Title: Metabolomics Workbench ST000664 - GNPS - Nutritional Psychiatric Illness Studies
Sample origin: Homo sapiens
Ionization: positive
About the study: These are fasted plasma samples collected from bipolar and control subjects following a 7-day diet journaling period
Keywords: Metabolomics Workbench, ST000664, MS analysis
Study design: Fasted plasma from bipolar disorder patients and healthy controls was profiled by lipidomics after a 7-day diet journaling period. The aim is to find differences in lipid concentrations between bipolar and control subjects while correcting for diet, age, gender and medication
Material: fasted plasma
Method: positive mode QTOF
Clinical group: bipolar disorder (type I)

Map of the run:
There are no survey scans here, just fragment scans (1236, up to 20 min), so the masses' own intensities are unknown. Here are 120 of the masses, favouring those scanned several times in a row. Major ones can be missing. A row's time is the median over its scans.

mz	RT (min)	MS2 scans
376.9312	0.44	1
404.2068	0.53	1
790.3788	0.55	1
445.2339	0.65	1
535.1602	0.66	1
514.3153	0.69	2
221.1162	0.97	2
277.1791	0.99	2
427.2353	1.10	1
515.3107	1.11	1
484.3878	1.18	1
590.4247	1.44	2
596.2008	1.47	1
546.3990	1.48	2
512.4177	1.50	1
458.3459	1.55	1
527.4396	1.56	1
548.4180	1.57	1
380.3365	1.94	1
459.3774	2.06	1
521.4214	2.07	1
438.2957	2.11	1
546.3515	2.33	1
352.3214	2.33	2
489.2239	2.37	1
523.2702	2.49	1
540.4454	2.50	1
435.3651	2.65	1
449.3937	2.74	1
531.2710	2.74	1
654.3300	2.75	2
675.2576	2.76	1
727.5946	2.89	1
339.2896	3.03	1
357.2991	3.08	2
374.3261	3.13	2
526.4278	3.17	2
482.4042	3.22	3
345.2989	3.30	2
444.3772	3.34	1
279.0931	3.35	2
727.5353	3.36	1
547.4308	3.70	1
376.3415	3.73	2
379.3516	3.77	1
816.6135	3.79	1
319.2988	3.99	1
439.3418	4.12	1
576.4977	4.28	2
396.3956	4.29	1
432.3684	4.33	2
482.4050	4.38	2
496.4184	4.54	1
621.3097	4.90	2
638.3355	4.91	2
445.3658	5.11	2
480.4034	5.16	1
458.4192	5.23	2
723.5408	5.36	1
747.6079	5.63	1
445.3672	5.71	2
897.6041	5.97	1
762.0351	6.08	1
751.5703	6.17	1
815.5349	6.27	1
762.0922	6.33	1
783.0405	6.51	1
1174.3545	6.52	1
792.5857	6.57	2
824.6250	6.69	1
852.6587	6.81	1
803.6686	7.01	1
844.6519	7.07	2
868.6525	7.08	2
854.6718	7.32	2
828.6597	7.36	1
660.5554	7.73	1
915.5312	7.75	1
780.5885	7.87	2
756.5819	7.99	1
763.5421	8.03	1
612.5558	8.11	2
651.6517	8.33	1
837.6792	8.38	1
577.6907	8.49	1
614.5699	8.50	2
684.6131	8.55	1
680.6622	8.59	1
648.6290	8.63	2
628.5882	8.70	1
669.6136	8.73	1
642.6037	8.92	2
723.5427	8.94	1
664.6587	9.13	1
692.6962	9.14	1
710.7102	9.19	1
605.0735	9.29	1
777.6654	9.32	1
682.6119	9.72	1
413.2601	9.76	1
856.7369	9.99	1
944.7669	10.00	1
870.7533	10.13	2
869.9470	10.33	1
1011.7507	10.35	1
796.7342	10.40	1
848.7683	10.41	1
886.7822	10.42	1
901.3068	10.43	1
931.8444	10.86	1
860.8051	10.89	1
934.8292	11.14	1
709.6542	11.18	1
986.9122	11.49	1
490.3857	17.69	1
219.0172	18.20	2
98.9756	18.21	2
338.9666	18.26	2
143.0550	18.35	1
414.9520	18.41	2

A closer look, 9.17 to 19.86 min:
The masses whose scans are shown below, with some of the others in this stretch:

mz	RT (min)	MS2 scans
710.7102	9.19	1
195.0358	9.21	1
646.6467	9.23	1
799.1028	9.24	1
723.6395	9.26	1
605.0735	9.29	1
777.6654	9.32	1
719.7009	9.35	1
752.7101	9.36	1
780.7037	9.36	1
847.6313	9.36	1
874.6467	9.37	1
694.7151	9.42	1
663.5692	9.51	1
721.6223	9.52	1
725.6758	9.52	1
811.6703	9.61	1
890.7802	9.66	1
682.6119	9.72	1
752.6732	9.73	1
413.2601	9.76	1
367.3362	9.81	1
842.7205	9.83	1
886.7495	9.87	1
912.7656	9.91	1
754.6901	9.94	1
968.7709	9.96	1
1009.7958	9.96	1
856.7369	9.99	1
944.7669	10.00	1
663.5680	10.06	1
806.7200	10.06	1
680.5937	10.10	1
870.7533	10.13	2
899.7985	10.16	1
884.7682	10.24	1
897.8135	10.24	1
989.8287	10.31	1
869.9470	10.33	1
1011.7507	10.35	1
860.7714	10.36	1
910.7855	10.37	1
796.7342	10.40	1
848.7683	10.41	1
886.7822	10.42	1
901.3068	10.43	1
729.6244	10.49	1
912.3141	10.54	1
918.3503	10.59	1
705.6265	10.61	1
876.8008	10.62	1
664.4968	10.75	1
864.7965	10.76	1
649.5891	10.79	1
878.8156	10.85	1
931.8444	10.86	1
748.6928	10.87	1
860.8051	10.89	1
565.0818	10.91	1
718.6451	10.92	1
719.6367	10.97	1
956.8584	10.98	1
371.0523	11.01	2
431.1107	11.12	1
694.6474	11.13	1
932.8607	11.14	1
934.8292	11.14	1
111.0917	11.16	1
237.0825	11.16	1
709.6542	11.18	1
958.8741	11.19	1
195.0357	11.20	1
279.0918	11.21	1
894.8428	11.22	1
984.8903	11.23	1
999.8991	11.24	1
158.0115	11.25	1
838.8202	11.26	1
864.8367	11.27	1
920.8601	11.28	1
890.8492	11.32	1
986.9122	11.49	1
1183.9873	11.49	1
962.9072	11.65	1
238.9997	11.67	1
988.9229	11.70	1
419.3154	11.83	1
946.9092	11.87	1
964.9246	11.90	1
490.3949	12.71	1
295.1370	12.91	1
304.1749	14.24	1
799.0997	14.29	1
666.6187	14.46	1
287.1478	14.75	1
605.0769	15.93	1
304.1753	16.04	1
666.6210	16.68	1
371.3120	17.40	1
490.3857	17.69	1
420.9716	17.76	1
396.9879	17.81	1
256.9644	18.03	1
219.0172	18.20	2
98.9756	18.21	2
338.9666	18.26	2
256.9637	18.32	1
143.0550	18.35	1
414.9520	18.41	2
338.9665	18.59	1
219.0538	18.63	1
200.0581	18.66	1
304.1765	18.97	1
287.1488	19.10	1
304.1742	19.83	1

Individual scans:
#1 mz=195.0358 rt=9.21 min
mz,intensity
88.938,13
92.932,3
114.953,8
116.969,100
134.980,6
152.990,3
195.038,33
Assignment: Reads as inorganic or metal-containing ion.

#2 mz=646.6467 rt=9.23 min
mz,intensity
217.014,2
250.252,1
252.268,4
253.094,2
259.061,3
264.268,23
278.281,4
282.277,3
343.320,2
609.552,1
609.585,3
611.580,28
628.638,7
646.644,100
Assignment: [M+H-H2O]+ of Cer 18:1;O2/25:0, C43H85NO3 (rule-based lipid annotation).
Peak assignments: 250.252: C17H32N+; 252.268: C17H34N+; 264.268: C18H34N+; 628.638: C43H82NO+ (H2O lost); 646.644: C43H84NO2+ precursor

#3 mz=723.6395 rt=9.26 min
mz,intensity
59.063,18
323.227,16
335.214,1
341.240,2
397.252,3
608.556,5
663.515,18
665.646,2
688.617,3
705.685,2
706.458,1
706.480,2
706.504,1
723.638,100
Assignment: Tentative composition C47H83N2O3+. Another ion of the same compound would help confirm this.

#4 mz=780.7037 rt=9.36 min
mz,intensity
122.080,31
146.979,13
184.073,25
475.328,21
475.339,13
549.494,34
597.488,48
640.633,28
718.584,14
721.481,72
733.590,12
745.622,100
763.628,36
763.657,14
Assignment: Tentative composition C48H94NO6+.

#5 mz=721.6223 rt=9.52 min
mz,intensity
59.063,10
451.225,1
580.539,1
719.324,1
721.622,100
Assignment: Tentative composition C47H81N2O3+. Another ion of the same compound would help confirm this.

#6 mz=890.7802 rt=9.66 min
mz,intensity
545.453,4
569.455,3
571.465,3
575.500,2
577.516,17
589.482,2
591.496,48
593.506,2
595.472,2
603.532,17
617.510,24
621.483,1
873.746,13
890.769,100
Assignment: The ion is C55H104NO7+.
Peak assignments: 577.516: C37H69O4+; 591.496: C37H67O5+; 603.532: C39H71O4+; 617.510: C39H69O5+

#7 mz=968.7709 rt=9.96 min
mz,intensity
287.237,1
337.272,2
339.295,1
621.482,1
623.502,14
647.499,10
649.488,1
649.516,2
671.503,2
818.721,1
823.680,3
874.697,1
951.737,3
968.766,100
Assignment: The ion is C63H102NO6+. Likely class: Glycerolipids.
Peak assignments: 287.237: C20H31O+; 337.272: C21H37O3+; 623.502: C41H67O4+; 649.516: C43H69O4+; 671.503: C45H67O4+; 874.697: C56H92NO6+ (C7H10 lost); 968.766: C63H102NO6+ precursor

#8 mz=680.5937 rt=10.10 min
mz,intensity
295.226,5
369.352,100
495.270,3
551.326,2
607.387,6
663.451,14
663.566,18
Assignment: Ion C45H78NO3+, likely [M+NH4]+ of C45H74O3; structure open. Likely class: Steroids and steroid derivatives.
Peak assignments: 295.226: C18H31O3+; 369.352: C27H45+

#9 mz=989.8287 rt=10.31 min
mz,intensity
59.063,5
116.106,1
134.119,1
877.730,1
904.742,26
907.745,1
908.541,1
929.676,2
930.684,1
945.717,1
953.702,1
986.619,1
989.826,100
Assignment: Tentative composition C63H109N2O6+. Another ion of the same compound would help confirm this.
Peak assignments: 904.742: C58H98NO6+ (C5H11N lost); 989.826: C63H109N2O6+ precursor

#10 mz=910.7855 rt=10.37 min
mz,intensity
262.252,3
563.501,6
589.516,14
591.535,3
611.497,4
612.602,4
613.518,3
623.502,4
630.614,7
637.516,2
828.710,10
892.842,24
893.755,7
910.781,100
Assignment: The ion is C58H104NO6+. Likely class: Glycerolipids.
Peak assignments: 262.252: C18H32N+; 563.501: C36H67O4+; 589.516: C38H69O4+; 591.535: C38H71O4+; 613.518: C40H69O4+; 623.502: C41H67O4+; 630.614: C46H78+•; 637.516: C42H69O4+; 828.710: C52H94NO6+ (C6H10 lost); 893.755: C58H101O6+ (NH3 lost); 910.781: C58H104NO6+ precursor

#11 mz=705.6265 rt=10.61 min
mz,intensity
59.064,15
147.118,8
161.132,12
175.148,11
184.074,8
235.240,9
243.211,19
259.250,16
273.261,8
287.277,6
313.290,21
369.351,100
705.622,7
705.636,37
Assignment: Low-mass fragments fit 161.132 C12H17+, 147.118 C11H15+.

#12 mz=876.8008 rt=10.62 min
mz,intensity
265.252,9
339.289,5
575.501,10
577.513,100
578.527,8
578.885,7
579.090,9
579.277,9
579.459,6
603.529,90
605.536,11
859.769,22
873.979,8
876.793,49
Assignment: The ion is C55H106NO6+. This scan alone may not settle the call.

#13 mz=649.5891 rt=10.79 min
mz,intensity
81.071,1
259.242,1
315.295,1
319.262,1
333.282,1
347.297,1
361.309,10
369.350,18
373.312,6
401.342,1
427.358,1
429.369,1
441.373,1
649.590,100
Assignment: Tentatively the lipid CE 18:2 (C45H76O2, [M+H]+).
Peak assignments: 81.071: C6H9+; 259.242: C19H31+; 319.262: C21H35O2+; 333.282: C22H37O2+; 347.297: C23H39O2+; 361.309: C24H41O2+; 369.350: C27H45+; 373.312: C25H41O2+; 401.342: C27H45O2+; 427.358: C29H47O2+; 441.373: C30H49O2+; 649.590: C45H77O2+ precursor

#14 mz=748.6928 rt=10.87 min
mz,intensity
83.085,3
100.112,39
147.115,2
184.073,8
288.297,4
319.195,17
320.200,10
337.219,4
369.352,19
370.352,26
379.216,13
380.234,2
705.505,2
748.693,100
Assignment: Tentative composition C51H90NO2+.

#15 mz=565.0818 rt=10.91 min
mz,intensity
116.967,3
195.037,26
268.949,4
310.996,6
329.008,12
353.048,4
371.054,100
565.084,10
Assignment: Candidate ion formulas, none certain: C27H22N2O8PS+, score 0.13.

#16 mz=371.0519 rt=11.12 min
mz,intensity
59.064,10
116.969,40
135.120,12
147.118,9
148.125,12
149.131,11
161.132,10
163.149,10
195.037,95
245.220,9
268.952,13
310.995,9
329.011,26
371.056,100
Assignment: Reads as metal adduct ion. This scan alone may not settle the call.

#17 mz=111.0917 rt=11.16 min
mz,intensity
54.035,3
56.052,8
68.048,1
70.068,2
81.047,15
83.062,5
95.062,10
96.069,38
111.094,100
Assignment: [M+H]+ of 2-Ethyl-4-methyl-1H-imidazole (C6H10N2); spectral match. CCc1nc(C)c[nH]1

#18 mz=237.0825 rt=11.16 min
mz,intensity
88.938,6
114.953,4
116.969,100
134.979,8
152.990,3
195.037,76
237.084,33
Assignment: Reads as inorganic or metal-containing ion.

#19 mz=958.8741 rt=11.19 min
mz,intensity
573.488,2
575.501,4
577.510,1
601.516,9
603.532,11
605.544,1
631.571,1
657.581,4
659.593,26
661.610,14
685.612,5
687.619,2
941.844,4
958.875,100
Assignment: Level 3: TG 58:3 | C61H112O6 | [M+NH4]+.
Peak assignments: 573.488: C37H65O4+; 575.501: C37H67O4+; 601.516: C39H69O4+; 603.532: C39H71O4+; 631.571: C41H75O4+; 657.581: C43H77O4+; 659.593: C43H79O4+; 661.610: C43H81O4+; 685.612: C45H81O4+; 958.875: C61H116NO6+ precursor

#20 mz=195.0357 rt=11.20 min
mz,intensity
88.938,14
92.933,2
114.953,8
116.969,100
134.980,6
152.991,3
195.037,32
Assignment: Reads as inorganic or metal-containing ion.

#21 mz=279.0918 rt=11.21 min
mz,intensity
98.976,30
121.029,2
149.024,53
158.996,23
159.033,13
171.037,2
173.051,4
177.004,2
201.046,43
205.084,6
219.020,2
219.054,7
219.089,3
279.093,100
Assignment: The ion is C18H16OP+.

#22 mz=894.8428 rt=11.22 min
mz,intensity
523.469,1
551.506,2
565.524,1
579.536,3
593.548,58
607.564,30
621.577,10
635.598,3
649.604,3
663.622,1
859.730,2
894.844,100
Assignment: Lipid: TG 53:0 (C56H108O6, [M+NH4]+). Only the total of carbons and double bonds is known.
Peak assignments: 579.536: C37H71O4+; 593.548: C38H73O4+; 607.564: C39H75O4+; 635.598: C41H79O4+; 894.844: C56H112NO6+ precursor

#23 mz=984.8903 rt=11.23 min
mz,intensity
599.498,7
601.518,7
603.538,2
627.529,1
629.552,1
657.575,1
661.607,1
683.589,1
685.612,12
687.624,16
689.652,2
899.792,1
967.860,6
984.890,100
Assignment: The ion is C63H118NO6+.

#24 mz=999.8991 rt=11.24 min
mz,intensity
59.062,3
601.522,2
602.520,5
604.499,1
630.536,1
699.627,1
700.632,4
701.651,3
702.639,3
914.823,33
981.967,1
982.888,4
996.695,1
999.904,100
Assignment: Tentative composition C63H119N2O6+. Another ion of the same compound would help confirm this.
Peak assignments: 601.522: C39H69O4+; 604.499: C37H66NO5+; 702.639: C45H84NO4+; 914.823: C58H108NO6+ (C5H11N lost); 982.888: C63H116NO6+ (NH3 lost); 999.904: C63H119N2O6+ precursor

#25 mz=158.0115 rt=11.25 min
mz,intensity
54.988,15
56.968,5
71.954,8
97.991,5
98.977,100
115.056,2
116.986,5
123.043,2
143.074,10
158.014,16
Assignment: Reads as inorganic or metal-containing ion.

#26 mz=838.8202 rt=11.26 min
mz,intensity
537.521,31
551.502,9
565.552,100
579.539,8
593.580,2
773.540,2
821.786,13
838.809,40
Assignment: Tentative composition C53H108NO5+.
Peak assignments: 537.521: C35H69O3+; 565.552: C37H73O3+

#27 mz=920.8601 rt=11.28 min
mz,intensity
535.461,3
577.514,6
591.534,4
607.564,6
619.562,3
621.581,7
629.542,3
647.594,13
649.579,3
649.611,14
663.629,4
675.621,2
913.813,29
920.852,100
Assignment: [M+NH4]+ of TG 55:1, C58H110O6 (rule-based lipid annotation).
Peak assignments: 535.461: C33H61NO4+•; 591.534: C38H71O4+; 607.564: C39H75O4+; 621.581: C40H77O4+; 647.594: C42H79O4+; 649.579: C41H77O5+; 649.611: C42H81O4+; 663.629: C43H83O4+

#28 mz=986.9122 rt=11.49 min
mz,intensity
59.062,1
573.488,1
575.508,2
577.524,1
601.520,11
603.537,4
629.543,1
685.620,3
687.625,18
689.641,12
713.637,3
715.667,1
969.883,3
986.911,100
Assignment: Lipid: TG 60:3 (C63H116O6, [M+NH4]+).
Peak assignments: 575.508: C37H67O4+; 601.520: C39H69O4+; 603.537: C39H71O4+; 687.625: C45H83O4+; 689.641: C45H85O4+; 713.637: C46H83NO4+•; 715.667: C47H87O4+; 969.883: C63H117O6+ (NH3 lost); 986.911: C63H120NO6+ precursor

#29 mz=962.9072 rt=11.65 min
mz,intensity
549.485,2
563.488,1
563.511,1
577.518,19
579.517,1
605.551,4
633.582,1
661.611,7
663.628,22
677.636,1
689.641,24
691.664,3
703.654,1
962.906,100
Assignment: Level 3: TG 58:1 | C61H116O6 | [M+NH4]+.
Peak assignments: 549.485: C35H65O4+; 577.518: C37H69O4+; 605.551: C39H73O4+; 633.582: C41H77O4+; 661.611: C43H81O4+; 663.628: C43H83O4+; 689.641: C45H85O4+; 691.664: C45H87O4+; 962.906: C61H120NO6+ precursor

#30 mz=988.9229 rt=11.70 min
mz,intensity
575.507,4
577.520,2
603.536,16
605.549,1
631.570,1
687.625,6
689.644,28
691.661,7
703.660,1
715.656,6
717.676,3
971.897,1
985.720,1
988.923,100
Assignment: Level 3: TG 60:2 | C63H118O6 | [M+NH4]+.
Peak assignments: 575.507: C37H67O4+; 577.520: C37H69O4+; 603.536: C39H71O4+; 605.549: C39H73O4+; 687.625: C45H83O4+; 689.644: C45H85O4+; 691.661: C45H87O4+; 715.656: C47H87O4+; 717.676: C47H89O4+; 988.923: C63H122NO6+ precursor

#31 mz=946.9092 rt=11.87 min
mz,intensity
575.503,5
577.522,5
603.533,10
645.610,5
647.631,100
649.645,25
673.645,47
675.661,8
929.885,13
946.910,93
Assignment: Tentative composition C61H120NO5+.
Peak assignments: 577.522: C37H69O4+; 647.631: C43H83O3+; 673.645: C45H85O3+; 929.885: C61H117O5+ (NH3 lost); 946.910: C61H120NO5+ precursor

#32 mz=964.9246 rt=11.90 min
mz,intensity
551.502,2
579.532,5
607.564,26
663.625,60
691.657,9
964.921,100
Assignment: Level 3: TG 58:0 | C61H118O6 | [M+NH4]+.
Peak assignments: 579.532: C37H71O4+; 607.564: C39H75O4+; 663.625: C43H83O4+; 691.657: C45H87O4+; 964.921: C61H122NO6+ precursor

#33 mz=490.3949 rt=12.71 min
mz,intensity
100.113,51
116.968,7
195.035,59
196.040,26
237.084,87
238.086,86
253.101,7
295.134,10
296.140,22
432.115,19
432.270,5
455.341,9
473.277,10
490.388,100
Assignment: Low-mass fragments fit 100.113 C6H14N+.

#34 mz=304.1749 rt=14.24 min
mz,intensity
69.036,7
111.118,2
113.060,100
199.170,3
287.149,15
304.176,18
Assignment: The ion is C14H26NO6+. Likely class: Carboxylic acids and derivatives.
Peak assignments: 113.060: C6H9O2+; 287.149: C14H23O6+ (NH3 lost); 304.176: C14H26NO6+ precursor

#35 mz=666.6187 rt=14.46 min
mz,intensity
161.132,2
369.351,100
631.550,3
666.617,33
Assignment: Level 3: CE 18:2 | C45H76O2 | [M+NH4]+.
Peak assignments: 369.351: C27H45+; 666.617: C45H80NO2+ precursor

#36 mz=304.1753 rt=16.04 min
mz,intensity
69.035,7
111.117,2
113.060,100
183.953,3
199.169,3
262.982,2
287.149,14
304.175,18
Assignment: The ion is C14H26NO6+.
Peak assignments: 113.060: C6H9O2+; 287.149: C14H23O6+ (NH3 lost); 304.175: C14H26NO6+ precursor

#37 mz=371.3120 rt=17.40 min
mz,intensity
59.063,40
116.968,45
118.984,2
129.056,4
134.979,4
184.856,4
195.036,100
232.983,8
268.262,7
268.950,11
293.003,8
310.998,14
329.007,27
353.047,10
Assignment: Tentative composition C22H43O4+. This spectrum alone may not be enough to confirm it. Some main peaks are unassigned, so the spectrum may be mixed.

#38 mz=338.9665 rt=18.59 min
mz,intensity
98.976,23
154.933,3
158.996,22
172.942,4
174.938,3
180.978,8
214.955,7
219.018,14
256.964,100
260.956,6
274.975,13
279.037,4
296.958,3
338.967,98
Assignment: Reads as inorganic or metal-containing ion.

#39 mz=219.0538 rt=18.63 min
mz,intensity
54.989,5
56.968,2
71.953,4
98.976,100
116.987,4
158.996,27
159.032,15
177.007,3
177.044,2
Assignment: Reads as metal adduct ion.

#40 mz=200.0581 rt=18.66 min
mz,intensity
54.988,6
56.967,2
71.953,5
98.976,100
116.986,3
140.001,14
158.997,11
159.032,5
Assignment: Likely calcium adduct ion: CaC7H14NO3+.

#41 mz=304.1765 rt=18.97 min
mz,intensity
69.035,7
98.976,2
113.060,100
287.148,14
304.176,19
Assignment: Likely C=C(C)C(=O)OCCOCCOCCOC(=O)C(=C)C (C14H22O6, [M+NH4]+). Likely class: Carboxylic acids and derivatives.
Chance of each structure for C14H22O6 [M+NH4]+: C=C(C)C(=O)OCCOCCOCCOC(=O)C(=C)C (0.79); none of these (0.21)
Peak assignments: 113.060: C6H9O2+ (piece *CCOC(=O)C(=C)C); 287.148: C14H23O6+ (NH3 lost); 304.176: C14H26NO6+ precursor

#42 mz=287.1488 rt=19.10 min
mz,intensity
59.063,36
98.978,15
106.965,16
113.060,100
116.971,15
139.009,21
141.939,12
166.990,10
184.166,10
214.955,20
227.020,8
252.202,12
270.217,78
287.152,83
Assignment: Tentative composition C14H23O6+.

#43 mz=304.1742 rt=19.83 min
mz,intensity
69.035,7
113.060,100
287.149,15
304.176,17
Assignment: Likely C=C(C)C(=O)OCCOCCOCCOC(=O)C(=C)C (C14H22O6, [M+NH4]+). Likely class: Carboxylic acids and derivatives.
Chance of each structure for C14H22O6 [M+NH4]+: C=C(C)C(=O)OCCOCCOCCOC(=O)C(=C)C (0.79); none of these (0.21)
Peak assignments: 113.060: C6H9O2+ (piece *CCOC(=O)C(=C)C); 287.149: C14H23O6+ (NH3 lost); 304.176: C14H26NO6+ precursor

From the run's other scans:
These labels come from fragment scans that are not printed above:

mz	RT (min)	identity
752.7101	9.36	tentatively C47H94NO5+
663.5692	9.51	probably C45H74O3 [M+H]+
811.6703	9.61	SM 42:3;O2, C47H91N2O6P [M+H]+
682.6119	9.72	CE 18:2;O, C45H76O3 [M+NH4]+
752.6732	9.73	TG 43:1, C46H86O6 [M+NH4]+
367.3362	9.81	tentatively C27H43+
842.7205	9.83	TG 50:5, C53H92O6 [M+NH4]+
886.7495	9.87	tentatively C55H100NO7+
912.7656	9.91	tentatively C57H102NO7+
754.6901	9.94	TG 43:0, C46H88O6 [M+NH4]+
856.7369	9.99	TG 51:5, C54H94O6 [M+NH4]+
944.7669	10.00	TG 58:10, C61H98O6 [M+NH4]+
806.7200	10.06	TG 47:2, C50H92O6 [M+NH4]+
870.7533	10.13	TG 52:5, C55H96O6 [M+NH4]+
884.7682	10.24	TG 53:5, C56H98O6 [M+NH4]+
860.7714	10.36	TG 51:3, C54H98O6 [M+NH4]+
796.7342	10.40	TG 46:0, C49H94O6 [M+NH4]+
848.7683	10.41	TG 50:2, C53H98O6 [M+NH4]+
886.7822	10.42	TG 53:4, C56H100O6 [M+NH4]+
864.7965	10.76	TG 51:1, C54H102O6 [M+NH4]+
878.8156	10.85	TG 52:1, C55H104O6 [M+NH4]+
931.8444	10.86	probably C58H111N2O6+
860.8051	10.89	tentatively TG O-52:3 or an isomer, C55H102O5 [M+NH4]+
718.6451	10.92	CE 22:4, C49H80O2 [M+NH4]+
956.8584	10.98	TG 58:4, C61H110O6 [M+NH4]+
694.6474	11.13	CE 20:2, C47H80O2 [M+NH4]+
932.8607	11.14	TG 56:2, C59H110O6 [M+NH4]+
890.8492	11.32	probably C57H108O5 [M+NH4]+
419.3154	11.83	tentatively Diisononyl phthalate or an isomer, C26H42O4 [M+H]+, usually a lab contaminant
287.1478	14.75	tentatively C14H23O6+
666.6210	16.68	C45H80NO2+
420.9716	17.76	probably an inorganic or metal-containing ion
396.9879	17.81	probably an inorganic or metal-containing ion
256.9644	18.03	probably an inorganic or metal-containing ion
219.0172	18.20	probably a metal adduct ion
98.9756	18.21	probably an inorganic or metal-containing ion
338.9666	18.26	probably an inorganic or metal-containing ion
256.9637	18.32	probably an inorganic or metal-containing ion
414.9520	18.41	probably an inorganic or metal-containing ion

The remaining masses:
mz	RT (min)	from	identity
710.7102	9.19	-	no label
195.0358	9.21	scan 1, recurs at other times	probably an inorganic or metal-containing ion (perhaps background, or a peak's tail)
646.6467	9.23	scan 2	Cer 18:1;O2/25:0, C43H85NO3 [M+H-H2O]+
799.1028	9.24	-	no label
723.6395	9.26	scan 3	tentatively C47H83N2O3+
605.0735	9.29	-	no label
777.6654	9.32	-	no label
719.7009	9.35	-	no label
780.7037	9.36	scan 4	tentatively C48H94NO6+
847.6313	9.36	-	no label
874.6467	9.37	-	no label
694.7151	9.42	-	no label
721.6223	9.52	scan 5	tentatively C47H81N2O3+
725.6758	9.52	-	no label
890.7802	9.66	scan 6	C55H104NO7+
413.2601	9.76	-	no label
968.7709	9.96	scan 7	C63H102NO6+
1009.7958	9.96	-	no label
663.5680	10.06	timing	probably [M+H]+ of the molecule that gives 680.5937 (C45H74O3)
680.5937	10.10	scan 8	probably C45H74O3 [M+NH4]+
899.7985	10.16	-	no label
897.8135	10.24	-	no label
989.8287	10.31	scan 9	tentatively C63H109N2O6+
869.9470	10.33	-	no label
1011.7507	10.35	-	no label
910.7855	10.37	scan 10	C58H104NO6+
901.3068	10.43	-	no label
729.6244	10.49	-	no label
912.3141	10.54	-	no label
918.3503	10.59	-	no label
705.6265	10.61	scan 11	no label
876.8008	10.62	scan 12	probably C55H106NO6+
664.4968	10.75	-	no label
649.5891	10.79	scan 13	tentatively CE 18:2, C45H76O2 [M+H]+
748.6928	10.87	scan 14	tentatively C51H90NO2+
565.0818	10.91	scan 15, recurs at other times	no label (perhaps background, or a peak's tail)
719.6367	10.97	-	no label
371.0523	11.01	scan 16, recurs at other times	probably a metal adduct ion (perhaps background, or a peak's tail)
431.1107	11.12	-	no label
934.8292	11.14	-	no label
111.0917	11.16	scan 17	putatively 2-Ethyl-4-methyl-1H-imidazole, C6H10N2 [M+H]+
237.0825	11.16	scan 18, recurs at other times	probably an inorganic or metal-containing ion (perhaps background, or a peak's tail)
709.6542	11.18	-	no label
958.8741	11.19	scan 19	TG 58:3, C61H112O6 [M+NH4]+
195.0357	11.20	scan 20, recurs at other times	probably an inorganic or metal-containing ion (perhaps background, or a peak's tail)
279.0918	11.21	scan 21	probably C18H16OP+
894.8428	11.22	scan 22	TG 53:0, C56H108O6 [M+NH4]+
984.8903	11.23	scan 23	probably C63H118NO6+
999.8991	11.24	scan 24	tentatively C63H119N2O6+
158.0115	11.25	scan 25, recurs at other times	probably an inorganic or metal-containing ion (perhaps background, or a peak's tail)
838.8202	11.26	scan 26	tentatively C53H108NO5+
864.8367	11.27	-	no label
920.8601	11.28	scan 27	TG 55:1, C58H110O6 [M+NH4]+
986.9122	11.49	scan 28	TG 60:3, C63H116O6 [M+NH4]+
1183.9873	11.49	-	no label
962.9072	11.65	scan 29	TG 58:1, C61H116O6 [M+NH4]+
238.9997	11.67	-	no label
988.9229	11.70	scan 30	TG 60:2, C63H118O6 [M+NH4]+
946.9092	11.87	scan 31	tentatively C61H120NO5+
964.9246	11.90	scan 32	TG 58:0, C61H118O6 [M+NH4]+
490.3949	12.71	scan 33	no label
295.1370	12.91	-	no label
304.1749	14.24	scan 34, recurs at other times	C14H26NO6+ (perhaps background, or a peak's tail)
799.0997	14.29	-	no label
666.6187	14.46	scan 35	CE 18:2, C45H76O2 [M+NH4]+
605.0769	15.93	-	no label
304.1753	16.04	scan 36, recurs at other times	C14H26NO6+ (perhaps background, or a peak's tail)
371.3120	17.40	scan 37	tentatively C22H43O4+ (the spectrum may be mixed)
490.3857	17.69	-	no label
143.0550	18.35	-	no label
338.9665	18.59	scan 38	probably an inorganic or metal-containing ion
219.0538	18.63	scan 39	probably a metal adduct ion
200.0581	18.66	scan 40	probably a calcium adduct ion
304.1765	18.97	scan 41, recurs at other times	likely C=C(C)C(=O)OCCOCCOCCOC(=O)C(=C)C, C14H22O6 [M+NH4]+, usually a lab contaminant (perhaps background, or a peak's tail)
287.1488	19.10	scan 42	tentatively C14H23O6+
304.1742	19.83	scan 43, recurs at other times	likely C=C(C)C(=O)OCCOCCOCCOC(=O)C(=C)C, C14H22O6 [M+NH4]+, usually a lab contaminant (perhaps background, or a peak's tail)

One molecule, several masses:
- At 10.10 min, 2 masses probably come from one molecule, C45H74O3: 680.5937 [M+NH4]+ and 663.5680 [M+H]+.